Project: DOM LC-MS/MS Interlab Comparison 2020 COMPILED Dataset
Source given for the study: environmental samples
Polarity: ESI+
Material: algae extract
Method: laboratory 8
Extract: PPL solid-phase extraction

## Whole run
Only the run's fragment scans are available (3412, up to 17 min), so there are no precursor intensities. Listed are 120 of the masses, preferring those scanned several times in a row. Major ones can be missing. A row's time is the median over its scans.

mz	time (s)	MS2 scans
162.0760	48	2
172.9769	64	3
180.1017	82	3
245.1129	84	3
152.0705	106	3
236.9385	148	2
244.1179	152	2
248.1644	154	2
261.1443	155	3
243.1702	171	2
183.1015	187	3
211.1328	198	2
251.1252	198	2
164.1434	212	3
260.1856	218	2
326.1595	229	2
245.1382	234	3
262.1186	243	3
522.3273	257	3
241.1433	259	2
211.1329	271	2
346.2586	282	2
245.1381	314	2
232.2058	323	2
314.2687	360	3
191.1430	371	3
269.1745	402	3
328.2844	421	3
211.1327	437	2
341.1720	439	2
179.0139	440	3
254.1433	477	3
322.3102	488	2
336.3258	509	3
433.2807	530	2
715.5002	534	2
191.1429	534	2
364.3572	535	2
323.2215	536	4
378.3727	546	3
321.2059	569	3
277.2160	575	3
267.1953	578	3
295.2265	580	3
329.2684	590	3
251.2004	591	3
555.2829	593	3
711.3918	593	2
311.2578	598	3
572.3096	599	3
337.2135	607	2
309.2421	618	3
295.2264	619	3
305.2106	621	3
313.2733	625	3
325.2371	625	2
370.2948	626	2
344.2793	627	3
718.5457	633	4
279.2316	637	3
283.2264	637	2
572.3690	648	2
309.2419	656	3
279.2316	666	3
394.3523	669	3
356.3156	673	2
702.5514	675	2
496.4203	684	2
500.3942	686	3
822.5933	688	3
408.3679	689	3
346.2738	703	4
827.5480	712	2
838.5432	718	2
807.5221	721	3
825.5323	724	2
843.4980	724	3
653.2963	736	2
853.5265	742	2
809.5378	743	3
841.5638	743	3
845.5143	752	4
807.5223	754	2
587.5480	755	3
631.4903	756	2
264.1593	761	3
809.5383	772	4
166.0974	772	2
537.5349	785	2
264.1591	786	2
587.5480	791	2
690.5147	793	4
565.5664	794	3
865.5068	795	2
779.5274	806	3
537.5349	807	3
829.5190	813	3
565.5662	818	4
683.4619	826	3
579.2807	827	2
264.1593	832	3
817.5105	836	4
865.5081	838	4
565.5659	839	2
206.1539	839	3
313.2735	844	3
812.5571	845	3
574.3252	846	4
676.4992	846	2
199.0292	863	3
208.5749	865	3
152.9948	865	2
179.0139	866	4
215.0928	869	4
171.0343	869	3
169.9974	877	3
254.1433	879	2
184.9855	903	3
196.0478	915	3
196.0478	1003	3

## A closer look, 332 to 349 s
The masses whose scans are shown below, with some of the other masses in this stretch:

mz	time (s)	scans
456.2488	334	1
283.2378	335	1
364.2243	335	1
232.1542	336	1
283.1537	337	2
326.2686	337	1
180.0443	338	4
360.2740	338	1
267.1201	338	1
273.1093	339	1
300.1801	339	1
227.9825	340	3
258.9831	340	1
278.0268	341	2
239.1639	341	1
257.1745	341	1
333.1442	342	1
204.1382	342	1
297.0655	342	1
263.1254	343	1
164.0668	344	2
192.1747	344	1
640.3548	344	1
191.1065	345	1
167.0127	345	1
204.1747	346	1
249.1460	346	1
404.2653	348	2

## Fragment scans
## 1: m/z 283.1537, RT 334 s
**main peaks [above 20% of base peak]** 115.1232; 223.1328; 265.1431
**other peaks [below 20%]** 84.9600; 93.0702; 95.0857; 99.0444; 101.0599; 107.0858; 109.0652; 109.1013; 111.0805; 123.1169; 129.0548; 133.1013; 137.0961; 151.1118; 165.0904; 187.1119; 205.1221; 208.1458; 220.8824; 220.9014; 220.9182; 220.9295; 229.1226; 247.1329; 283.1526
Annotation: Likely formula C15H22O5 ([M+H]+, ion C15H23O5+).

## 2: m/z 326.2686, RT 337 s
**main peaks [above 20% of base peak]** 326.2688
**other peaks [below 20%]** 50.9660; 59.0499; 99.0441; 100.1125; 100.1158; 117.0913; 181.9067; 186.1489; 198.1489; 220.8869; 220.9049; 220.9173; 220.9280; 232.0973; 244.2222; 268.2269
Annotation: The ion is C19H36NO3+. A better scan would help confirm this.

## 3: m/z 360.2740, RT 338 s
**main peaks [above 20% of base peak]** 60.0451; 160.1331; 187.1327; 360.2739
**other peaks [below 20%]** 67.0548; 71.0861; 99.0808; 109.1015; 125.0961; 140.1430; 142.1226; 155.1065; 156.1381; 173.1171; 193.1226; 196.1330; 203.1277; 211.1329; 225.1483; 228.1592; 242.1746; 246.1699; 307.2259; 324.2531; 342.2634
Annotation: Likely formula C19H37NO5 ([M+H]+, ion C19H38NO5+).
Fragment ions:
m/z 360.2739 C19H38NO5+ precursor
m/z 246.1699 C12H24NO4+ (loss of C7H14O)
m/z 228.1592 C12H22NO3+ (loss of C7H16O2)
m/z 187.1327 C10H19O3+ (loss of C9H19NO2)
m/z 173.1171 C9H17O3+ (loss of C10H21NO2)
m/z 160.1331 C8H18NO2+
m/z 155.1065 C9H15O2+
m/z 142.1226 C8H16NO+
m/z 60.0451 C2H6NO+

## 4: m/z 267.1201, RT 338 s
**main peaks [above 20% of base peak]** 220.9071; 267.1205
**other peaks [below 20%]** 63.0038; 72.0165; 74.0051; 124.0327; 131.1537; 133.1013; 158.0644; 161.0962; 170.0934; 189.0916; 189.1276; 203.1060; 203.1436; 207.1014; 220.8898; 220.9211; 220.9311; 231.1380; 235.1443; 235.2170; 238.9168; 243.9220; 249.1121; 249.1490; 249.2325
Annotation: Tentative composition C12H20NaO5+. A better scan would help confirm this.

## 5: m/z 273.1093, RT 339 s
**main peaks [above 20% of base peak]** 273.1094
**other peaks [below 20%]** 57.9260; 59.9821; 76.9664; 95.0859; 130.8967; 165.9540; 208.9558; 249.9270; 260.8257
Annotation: The ion is C14H18NaO4+. Another ion of the same compound would help confirm this.

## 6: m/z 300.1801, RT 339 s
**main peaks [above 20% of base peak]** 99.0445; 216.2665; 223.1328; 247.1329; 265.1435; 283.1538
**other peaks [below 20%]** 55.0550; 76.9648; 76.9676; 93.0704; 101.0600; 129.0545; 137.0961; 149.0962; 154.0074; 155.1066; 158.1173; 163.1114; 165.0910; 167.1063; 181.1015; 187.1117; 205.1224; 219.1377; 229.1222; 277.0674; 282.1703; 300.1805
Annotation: The ion is C15H26NO5+.
Fragment ions:
m/z 300.1805 C15H26NO5+ precursor
m/z 283.1538 C15H23O5+ (loss of NH3)
m/z 282.1703 C15H24NO4+ (loss of H2O)
m/z 265.1435 C15H21O4+ (loss of H2O + NH3)
m/z 247.1329 C15H19O3+ (loss of 2 H2O + NH3)
m/z 223.1328 C13H19O3+ (loss of C2H7NO2)
m/z 205.1224 C13H17O2+
m/z 187.1117 C13H15O+
m/z 167.1063 C10H15O2+ (loss of C5H11NO3)
m/z 165.0910 C10H13O2+ (loss of C5H13NO3)
m/z 158.1173 C8H16NO2+ (loss of C7H10O3)
m/z 149.0962 C10H13O+ (loss of C5H13NO4)
m/z 137.0961 C9H13O+ (loss of C6H13NO4)
m/z 129.0545 C6H9O3+ (loss of C9H17NO2)
m/z 101.0600 C5H9O2+ (loss of C10H17NO3)
m/z 99.0445 C5H7O2+

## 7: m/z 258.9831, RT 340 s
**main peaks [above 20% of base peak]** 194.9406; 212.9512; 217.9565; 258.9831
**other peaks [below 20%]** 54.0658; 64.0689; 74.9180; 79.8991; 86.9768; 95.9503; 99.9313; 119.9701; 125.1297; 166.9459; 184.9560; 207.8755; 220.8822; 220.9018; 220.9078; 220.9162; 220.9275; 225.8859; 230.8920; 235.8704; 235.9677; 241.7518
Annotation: Likely inorganic or metal-containing ion.

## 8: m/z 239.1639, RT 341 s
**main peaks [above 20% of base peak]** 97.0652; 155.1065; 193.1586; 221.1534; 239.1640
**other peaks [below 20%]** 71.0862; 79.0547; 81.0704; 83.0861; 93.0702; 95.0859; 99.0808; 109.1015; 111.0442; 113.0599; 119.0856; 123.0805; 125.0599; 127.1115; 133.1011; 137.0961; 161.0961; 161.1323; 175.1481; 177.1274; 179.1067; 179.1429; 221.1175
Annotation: Level 3: related to the [M+H-H2O]+ ion of 5-(6-Methyl-6-hydroxyheptyl)furan-2(5H)-one, CC(C)(O)CCCCCC1C=CC(=O)O1, with +C2H4O (+44.0262 Da). That gives C14H23O3+. The link is tentative.
Fragment ions:
m/z 239.1640 C14H23O3+ precursor
m/z 221.1534 C14H21O2+ (loss of H2O)
m/z 193.1586 C13H21O+ (loss of CH2O2)
m/z 179.1429 C12H19O+ (loss of C2H4O2)
m/z 179.1067 C11H15O2+ (loss of C3H8O)
m/z 177.1274 C12H17O+ (loss of C2H6O2)
m/z 161.0961 C11H13O+
m/z 155.1065 C9H15O2+ (loss of C5H8O)
m/z 137.0961 C9H13O+ (loss of C5H10O2)
m/z 133.1011 C10H13+ (loss of C4H10O3)
m/z 127.1115 C8H15O+ (loss of C6H8O2)
m/z 125.0599 C7H9O2+ (loss of C7H14O)
m/z 123.0805 C8H11O+ (loss of C6H12O2)
m/z 119.0856 C9H11+ (loss of C5H12O3)
m/z 113.0599 C6H9O2+ (loss of C8H14O)
m/z 111.0442 C6H7O2+ (loss of C8H16O)
m/z 109.1015 C8H13+ (loss of C6H10O3)
m/z 99.0808 C6H11O+ (loss of C8H12O2)
m/z 97.0652 C6H9O+ (loss of C8H14O2)
m/z 95.0859 C7H11+ (loss of C7H12O3)
m/z 93.0702 C7H9+ (loss of C7H14O3)
m/z 83.0861 C6H11+ (loss of C8H12O3)
m/z 81.0704 C6H9+ (loss of C8H14O3)
m/z 79.0547 C6H7+ (loss of C8H16O3)

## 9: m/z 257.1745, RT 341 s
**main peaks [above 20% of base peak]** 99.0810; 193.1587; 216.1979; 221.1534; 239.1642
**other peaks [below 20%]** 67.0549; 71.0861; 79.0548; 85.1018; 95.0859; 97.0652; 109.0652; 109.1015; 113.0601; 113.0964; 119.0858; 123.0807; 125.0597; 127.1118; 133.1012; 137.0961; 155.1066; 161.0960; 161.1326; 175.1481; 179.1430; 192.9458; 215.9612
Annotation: Likely formula C14H24O4 ([M+H]+, ion C14H25O4+).
Fragment ions:
m/z 239.1642 C14H23O3+ (loss of H2O)
m/z 221.1534 C14H21O2+ (loss of 2 H2O)
m/z 193.1587 C13H21O+ (loss of CH2O2 + H2O)
m/z 179.1430 C12H19O+ (loss of C2H6O3)
m/z 175.1481 C13H19+
m/z 161.1326 C12H17+
m/z 161.0960 C11H13O+
m/z 155.1066 C9H15O2+ (loss of C5H10O2)
m/z 137.0961 C9H13O+ (loss of C5H12O3)
m/z 133.1012 C10H13+
m/z 127.1118 C8H15O+ (loss of C6H10O3)
m/z 125.0597 C7H9O2+ (loss of C7H16O2)
m/z 123.0807 C8H11O+ (loss of C6H14O3)
m/z 119.0858 C9H11+
m/z 113.0964 C7H13O+ (loss of C7H12O3)
m/z 113.0601 C6H9O2+ (loss of C8H16O2)
m/z 109.1015 C8H13+ (loss of C6H12O4)
m/z 109.0652 C7H9O+ (loss of C7H16O3)
m/z 99.0810 C6H11O+ (loss of C8H14O3)
m/z 97.0652 C6H9O+ (loss of C8H16O3)
m/z 95.0859 C7H11+ (loss of C7H14O4)
m/z 85.1018 C6H13+ (loss of C8H12O4)
m/z 79.0548 C6H7+ (loss of C8H18O4)
m/z 71.0861 C5H11+ (loss of C9H14O4)
m/z 67.0549 C5H7+ (loss of C9H18O4)

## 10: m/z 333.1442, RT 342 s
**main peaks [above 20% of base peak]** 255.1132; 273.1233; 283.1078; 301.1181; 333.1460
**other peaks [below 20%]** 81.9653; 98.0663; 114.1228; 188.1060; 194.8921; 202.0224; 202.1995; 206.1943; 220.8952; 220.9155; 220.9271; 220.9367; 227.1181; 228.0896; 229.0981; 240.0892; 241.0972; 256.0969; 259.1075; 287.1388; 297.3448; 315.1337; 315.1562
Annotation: Likely formula C17H20N2O5 ([M+H]+, ion C17H21N2O5+).
Fragment ions:
m/z 333.1460 C17H21N2O5+ precursor
m/z 315.1337 C17H19N2O4+ (loss of H2O)
m/z 301.1181 C16H17N2O4+ (loss of CH4O)
m/z 287.1388 C16H19N2O3+ (loss of CH2O2)
m/z 283.1078 C16H15N2O3+
m/z 273.1233 C15H17N2O3+ (loss of C2H4O2)
m/z 259.1075 C14H15N2O3+ (loss of C3H6O2)
m/z 255.1132 C15H15N2O2+ (loss of C2H6O3)
m/z 241.0972 C14H13N2O2+ (loss of C3H8O3)
m/z 240.0892 C14H12N2O2+•
m/z 229.0981 C13H13N2O2+ (loss of C4H8O3)
m/z 227.1181 C14H15N2O+ (loss of C3H6O4)

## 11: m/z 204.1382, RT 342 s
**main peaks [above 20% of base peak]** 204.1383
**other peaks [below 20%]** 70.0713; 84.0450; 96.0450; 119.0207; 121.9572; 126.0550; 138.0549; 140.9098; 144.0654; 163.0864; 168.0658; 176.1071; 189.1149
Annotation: Tentative composition C13H18NO+.

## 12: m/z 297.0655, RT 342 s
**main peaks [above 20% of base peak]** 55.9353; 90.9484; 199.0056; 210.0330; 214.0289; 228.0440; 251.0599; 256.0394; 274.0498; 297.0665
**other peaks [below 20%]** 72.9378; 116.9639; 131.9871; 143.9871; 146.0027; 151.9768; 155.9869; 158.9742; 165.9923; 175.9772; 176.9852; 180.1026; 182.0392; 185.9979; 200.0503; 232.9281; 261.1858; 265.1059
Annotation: Probably not a sample metabolite as such: iron adduct ion, FeC12H19NO4+.

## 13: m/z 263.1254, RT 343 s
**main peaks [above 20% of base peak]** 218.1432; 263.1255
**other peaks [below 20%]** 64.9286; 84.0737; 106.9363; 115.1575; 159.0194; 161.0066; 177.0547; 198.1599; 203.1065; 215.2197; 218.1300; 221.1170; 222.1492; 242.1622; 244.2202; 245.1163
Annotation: Tentative composition C13H20NaO4+. Another ion of the same compound would help confirm this.

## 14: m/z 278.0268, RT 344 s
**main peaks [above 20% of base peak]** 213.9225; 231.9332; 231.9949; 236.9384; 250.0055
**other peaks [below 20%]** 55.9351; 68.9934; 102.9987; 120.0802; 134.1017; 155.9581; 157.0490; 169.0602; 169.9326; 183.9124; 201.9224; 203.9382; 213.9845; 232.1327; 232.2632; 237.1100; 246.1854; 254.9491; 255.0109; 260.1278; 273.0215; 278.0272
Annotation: Likely metal adduct ion.

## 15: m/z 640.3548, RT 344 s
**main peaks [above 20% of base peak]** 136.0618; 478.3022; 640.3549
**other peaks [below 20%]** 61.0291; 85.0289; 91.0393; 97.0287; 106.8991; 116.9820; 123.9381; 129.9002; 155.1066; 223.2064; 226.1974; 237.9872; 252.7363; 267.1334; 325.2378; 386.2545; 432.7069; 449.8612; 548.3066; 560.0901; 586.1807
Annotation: Tentative composition C30H50N5O10+.
Fragment ions:
m/z 640.3549 C30H50N5O10+ precursor
m/z 386.2545 C20H36NO6+
m/z 136.0618 C5H6N5+

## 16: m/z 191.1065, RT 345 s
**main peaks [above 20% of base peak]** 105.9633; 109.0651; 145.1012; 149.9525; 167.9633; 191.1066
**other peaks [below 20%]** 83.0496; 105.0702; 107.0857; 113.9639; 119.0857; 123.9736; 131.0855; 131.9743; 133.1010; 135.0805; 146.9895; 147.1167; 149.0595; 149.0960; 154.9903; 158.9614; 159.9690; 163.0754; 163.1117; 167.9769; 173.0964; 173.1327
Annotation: The ion is C12H15O2+.

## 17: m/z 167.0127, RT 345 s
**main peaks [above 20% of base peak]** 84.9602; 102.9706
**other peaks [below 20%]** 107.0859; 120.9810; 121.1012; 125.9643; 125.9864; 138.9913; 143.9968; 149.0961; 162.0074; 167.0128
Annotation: Likely inorganic or metal-containing ion.

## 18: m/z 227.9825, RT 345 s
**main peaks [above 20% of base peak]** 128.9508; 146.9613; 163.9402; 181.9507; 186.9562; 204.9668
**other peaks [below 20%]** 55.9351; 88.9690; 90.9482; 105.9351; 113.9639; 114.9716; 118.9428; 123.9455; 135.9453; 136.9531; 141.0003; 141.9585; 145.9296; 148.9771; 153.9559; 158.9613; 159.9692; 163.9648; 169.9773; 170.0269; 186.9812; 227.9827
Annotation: Likely inorganic or metal-containing ion.

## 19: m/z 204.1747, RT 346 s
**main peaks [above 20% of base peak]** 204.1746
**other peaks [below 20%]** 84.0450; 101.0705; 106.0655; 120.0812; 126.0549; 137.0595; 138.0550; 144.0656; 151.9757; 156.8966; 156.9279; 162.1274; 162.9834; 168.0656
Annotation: The ion is C14H22N+. A better scan would help confirm this.

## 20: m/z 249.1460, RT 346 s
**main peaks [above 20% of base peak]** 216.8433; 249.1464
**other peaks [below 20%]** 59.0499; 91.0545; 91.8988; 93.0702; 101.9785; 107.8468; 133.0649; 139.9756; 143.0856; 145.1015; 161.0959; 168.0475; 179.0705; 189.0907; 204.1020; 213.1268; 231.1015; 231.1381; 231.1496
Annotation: The ion is C13H22NaO3+. Another ion of the same compound would help confirm this.

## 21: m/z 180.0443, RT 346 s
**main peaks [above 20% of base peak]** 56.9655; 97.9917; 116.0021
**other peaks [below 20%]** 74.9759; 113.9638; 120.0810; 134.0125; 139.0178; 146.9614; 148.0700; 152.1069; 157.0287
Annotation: Probably not a sample metabolite as such: calcium adduct ion, CaC6H10N3O+.

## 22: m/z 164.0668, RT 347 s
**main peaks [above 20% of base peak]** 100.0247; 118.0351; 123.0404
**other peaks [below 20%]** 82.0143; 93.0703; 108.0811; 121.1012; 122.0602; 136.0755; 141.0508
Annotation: Probably not a sample metabolite as such: magnesium adduct ion, MgC6H10N3O+.

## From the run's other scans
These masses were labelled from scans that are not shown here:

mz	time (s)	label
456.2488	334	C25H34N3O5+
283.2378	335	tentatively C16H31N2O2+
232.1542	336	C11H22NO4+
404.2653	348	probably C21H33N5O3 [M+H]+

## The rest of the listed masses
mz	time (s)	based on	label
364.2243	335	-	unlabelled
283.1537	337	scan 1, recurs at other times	probably C15H22O5 [M+H]+ (perhaps background, or a peak's tail)
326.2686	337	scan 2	probably C19H36NO3+
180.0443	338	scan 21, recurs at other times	probably a calcium adduct ion (perhaps background, or a peak's tail)
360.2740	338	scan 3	probably C19H37NO5 [M+H]+
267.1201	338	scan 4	tentatively C12H20NaO5+
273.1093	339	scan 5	probably C14H18NaO4+
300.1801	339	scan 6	C15H26NO5+
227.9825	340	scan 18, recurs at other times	probably an inorganic or metal-containing ion (perhaps background, or a peak's tail)
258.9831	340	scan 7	probably an inorganic or metal-containing ion
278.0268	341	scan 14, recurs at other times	probably a metal adduct ion (perhaps background, or a peak's tail)
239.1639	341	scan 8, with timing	probably [M+H-H2O]+ of the molecule that gives 257.1745 (C14H24O4)
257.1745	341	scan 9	probably C14H24O4 [M+H]+
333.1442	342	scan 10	probably C17H20N2O5 [M+H]+
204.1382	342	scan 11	tentatively C13H18NO+
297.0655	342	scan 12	probably an iron adduct ion
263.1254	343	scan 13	tentatively C13H20NaO4+
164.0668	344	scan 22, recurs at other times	probably a magnesium adduct ion (perhaps background, or a peak's tail)
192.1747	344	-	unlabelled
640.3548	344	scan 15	tentatively C30H50N5O10+
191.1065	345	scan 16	probably C12H15O2+
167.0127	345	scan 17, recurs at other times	probably an inorganic or metal-containing ion (perhaps background, or a peak's tail)
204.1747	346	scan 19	probably C14H22N+
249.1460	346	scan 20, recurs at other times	probably C13H22NaO3+ (perhaps background, or a peak's tail)

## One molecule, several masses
- At 341 s, 2 masses probably come from one molecule, C14H24O4: 257.1745 [M+H]+ and 239.1639 [M+H-H2O]+.